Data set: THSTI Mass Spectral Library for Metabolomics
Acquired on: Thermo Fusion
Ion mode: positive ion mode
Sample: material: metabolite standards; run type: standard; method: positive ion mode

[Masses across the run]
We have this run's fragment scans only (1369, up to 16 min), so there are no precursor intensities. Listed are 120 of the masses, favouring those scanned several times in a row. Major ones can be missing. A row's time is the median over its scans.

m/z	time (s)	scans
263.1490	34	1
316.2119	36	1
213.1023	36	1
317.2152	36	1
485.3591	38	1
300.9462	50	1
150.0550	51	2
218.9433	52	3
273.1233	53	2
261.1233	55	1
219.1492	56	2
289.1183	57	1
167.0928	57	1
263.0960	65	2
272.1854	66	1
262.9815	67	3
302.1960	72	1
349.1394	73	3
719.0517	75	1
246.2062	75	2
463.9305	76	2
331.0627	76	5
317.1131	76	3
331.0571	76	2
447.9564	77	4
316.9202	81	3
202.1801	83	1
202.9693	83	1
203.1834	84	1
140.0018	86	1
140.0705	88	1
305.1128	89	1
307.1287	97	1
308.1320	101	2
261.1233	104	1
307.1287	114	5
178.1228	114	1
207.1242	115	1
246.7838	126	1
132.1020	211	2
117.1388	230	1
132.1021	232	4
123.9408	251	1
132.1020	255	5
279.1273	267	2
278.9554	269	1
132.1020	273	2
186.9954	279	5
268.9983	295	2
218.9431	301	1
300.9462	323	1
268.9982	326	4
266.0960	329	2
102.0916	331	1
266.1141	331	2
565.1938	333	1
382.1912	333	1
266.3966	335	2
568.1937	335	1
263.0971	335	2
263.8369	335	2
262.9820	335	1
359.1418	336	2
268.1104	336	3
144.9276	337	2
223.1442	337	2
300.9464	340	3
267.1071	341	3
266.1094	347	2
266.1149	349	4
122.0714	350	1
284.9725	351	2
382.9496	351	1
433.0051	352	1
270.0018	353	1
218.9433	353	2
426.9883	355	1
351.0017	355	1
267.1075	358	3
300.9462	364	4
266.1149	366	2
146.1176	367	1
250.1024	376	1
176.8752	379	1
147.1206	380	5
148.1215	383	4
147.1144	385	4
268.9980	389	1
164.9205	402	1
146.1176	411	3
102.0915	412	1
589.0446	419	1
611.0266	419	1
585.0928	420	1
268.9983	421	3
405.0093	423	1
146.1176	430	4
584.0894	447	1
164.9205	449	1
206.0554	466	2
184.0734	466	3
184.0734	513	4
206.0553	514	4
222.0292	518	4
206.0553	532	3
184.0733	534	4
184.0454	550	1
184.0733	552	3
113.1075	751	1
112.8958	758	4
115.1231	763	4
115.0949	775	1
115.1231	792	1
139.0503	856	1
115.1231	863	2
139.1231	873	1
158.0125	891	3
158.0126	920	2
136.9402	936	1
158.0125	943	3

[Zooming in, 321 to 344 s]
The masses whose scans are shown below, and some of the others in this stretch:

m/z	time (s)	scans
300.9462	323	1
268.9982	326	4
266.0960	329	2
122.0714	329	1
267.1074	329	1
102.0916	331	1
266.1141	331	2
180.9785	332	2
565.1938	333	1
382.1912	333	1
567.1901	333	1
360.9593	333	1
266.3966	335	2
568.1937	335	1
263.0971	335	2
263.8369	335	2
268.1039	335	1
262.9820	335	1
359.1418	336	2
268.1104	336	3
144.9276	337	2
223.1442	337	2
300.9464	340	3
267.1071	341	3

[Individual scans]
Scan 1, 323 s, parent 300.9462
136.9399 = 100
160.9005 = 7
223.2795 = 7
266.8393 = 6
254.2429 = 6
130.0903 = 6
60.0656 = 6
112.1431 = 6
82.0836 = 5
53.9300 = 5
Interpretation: Likely salt cluster ion: C6H9O6Na2K2+. This scan alone may not settle the call.

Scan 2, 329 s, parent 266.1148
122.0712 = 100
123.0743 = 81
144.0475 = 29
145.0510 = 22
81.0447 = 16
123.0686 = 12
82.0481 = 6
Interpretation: [M]+ of C12H17N4OS, probably Thiamine, Cc1ncc(C[n+]2csc(CCO)c2C)c(N)n1. Class: Diazines. The selected precursor is its M+1 isotope peak.

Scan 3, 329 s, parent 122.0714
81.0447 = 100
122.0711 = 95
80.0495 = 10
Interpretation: Ion formula C6H8N3+; adduct and structure open.
Peak formulas, by exact mass:
  80.0495: C5H6N+
  81.0447: C4H5N2+
  122.0711: precursor

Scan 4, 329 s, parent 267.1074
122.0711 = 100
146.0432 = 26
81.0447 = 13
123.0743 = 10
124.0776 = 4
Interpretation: Low-mass fragments fit 122.0711 C6H8N3+, 81.0447 C4H5N2+.

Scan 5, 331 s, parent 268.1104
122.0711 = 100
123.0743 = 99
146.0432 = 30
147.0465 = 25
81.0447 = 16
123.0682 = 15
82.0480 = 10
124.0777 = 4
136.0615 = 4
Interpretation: Low-mass fragments fit 122.0711 C6H8N3+, 81.0447 C4H5N2+.

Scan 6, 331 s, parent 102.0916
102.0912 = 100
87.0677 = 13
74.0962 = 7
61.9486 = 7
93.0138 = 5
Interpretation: Ion formula C5H12NO+; adduct and structure open.
Peak formulas, by exact mass:
  74.0962: C4H12N+
  102.0912: precursor

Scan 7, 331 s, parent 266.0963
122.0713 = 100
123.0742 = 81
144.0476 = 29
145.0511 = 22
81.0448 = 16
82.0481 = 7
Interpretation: Tentatively Oxythiamine, Cc1ncc(C[n+]2csc(CCO)c2C)c(O)n1 or a related isomer (C12H16N3O2S, [M]+).
Peak formulas, by exact mass:
  81.0448: C4H5N2+
  122.0713: C6H8N3+
  144.0476: C6H10NOS+
Chance of each structure for C12H16N3O2S [M]+:
  Oxythiamine, Cc1ncc(C[n+]2csc(CCO)c2C)c(O)n1 39%
  none of these 61%

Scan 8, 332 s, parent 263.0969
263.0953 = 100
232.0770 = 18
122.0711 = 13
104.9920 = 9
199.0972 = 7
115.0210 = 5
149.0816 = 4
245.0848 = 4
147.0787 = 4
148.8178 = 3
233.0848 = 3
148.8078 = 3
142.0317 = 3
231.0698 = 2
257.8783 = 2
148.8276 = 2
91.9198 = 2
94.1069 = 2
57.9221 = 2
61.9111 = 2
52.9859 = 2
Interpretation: C12H14N4OS, seen as [M+H]+; assigned to Thiochrome, CC1=C(CCO)SC2=Nc3nc(C)ncc3CN21. Class: Diazines.
Peak formulas, by exact mass:
  115.0210: C5H7OS+
  122.0711: C6H8N3+
  142.0317: C6H8NOS+
  147.0787: C8H9N3+•
  149.0816: C7H9N4+
  199.0972: C11H11N4+
  231.0698: C11H11N4S+
  232.0770: C11H12N4S+•
  233.0848: C11H13N4S+
  245.0848: C12H13N4S+
  263.0953: precursor
Chance of each structure for C12H14N4OS [M+H]+:
  Thiochrome, CC1=C(CCO)SC2=Nc3nc(C)ncc3CN21 95%
  none of these 5%

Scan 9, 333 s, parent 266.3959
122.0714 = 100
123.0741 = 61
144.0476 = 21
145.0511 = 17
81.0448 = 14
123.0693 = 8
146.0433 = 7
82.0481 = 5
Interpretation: No confident match or formula.

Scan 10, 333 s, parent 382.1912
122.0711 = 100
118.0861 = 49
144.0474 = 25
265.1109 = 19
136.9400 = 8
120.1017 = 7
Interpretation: Low-mass fragments fit 122.0711 C6H8N3+, 120.1017 C5H14NO2+, 118.0861 C5H12NO2+. Candidate ion formulas, none certain: C17H28N5O3S+ 0.10.

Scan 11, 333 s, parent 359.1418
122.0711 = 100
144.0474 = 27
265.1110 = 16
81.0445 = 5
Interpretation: Low-mass fragments fit 122.0711 C6H8N3+, 81.0445 C4H5N2+.

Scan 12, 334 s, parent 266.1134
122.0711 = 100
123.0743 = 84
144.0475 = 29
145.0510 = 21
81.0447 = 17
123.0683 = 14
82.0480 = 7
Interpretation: Low-mass fragments fit 145.0510 C7H5N4+, 122.0711 C6H8N3+, 81.0447 C4H5N2+.

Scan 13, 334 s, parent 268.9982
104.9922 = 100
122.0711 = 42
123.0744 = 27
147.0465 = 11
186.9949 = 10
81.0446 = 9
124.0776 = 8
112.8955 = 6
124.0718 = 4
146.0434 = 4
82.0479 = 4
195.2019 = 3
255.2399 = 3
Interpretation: Likely salt cluster ion: C6H9O6Na4+.

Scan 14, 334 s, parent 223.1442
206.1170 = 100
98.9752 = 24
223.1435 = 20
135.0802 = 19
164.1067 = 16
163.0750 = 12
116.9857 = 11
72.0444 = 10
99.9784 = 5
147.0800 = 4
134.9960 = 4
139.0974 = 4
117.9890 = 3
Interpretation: Ion formula C12H19N2O2+; adduct and structure open.
Peak formulas, by exact mass:
  72.0444: C3H6NO+
  135.0802: C9H11O+
  147.0800: C10H11O+
  163.0750: C10H11O2+
  164.1067: C10H14NO+
  206.1170: C12H16NO2+
  223.1435: precursor

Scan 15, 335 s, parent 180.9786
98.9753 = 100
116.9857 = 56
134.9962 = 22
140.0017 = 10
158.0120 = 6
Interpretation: Likely inorganic or metal-containing ion.

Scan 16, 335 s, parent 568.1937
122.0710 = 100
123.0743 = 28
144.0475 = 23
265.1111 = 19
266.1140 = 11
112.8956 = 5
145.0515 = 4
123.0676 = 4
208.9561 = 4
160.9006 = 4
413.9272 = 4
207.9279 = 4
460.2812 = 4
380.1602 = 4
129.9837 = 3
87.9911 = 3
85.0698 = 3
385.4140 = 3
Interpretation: Low-mass fragments fit 122.0710 C6H8N3+. Candidate ion formulas, none certain: C29H34N3O5S2+ 0.12.

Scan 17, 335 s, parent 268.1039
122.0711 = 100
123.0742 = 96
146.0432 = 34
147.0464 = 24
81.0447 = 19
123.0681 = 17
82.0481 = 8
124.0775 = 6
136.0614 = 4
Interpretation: Tentatively Adenosine, Nc1ncnc2c1ncn2C1OC(CO)C(O)C1O or a related isomer (C10H13N5O4, [M+H]+).
Peak formulas, by exact mass:
  81.0447: C4H5N2+
  122.0711: C6H8N3+
  123.0681: C7H9NO+•
  136.0614: C5H6N5+
Chance of each structure for C10H13N5O4 [M+H]+:
  Adenosine, Nc1ncnc2c1ncn2C1OC(CO)C(O)C1O 32%
  none of these 68%

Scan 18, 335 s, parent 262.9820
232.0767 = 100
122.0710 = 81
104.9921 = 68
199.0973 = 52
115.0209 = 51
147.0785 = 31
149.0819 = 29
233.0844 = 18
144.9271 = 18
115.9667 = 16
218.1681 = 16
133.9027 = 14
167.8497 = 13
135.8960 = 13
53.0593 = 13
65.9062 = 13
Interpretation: No confident match or formula.

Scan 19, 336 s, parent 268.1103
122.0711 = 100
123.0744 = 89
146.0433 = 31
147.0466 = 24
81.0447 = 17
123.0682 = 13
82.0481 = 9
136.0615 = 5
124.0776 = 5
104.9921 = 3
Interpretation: Low-mass fragments fit 122.0711 C6H8N3+, 81.0447 C4H5N2+.

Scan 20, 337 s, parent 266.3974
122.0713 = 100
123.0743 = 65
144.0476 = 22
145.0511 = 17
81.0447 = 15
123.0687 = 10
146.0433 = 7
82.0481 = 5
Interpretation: No annotation.

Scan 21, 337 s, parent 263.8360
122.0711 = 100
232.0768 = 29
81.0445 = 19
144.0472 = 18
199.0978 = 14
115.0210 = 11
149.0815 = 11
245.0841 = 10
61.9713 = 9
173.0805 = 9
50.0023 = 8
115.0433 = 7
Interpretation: No confident match or formula.

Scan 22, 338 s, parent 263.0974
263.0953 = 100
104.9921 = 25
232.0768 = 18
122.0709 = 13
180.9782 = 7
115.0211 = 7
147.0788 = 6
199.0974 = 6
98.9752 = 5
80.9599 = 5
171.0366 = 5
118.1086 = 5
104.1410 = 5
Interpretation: Ion formula C12H15N4OS+; adduct and structure open.

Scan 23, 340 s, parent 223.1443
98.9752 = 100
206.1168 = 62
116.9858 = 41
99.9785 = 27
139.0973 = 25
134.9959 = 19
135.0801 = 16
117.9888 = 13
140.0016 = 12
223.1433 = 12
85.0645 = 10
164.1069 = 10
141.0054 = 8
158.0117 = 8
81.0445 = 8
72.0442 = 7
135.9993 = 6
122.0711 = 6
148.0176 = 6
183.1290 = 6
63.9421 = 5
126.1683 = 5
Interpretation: Best ion formula, uncertain: C12H19N2O2+. Some main peaks are unassigned, so the spectrum may be mixed.

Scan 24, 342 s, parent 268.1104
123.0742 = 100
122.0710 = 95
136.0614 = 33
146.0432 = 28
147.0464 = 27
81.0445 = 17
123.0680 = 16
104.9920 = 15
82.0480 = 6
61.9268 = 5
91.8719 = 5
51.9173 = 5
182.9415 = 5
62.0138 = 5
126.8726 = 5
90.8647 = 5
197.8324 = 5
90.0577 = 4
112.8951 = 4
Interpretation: Low-mass fragments fit 122.0710 C6H8N3+, 81.0445 C4H5N2+.

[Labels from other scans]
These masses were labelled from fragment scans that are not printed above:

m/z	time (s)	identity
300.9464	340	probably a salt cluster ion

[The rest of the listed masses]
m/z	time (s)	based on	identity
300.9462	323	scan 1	probably a salt cluster ion
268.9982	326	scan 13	probably a salt cluster ion
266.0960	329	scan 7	tentatively Oxythiamine or an isomer, C12H16N3O2S [M]+
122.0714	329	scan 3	C6H8N3+
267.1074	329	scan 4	unknown
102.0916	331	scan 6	C5H12NO+
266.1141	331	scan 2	perhaps an isotope peak of C12H17N4OS+
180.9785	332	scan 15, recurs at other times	probably an inorganic or metal-containing ion (perhaps background, or a peak's tail)
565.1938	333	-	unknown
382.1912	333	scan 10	unknown
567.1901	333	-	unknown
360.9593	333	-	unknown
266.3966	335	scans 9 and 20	unknown
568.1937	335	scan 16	unknown
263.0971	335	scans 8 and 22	Thiochrome, C12H14N4OS [M+H]+
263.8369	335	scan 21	unknown
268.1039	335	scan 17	tentatively Adenosine or an isomer, C10H13N5O4 [M+H]+
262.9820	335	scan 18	unknown
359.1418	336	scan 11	unknown
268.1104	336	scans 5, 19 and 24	unknown
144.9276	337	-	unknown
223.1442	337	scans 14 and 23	C12H19N2O2+
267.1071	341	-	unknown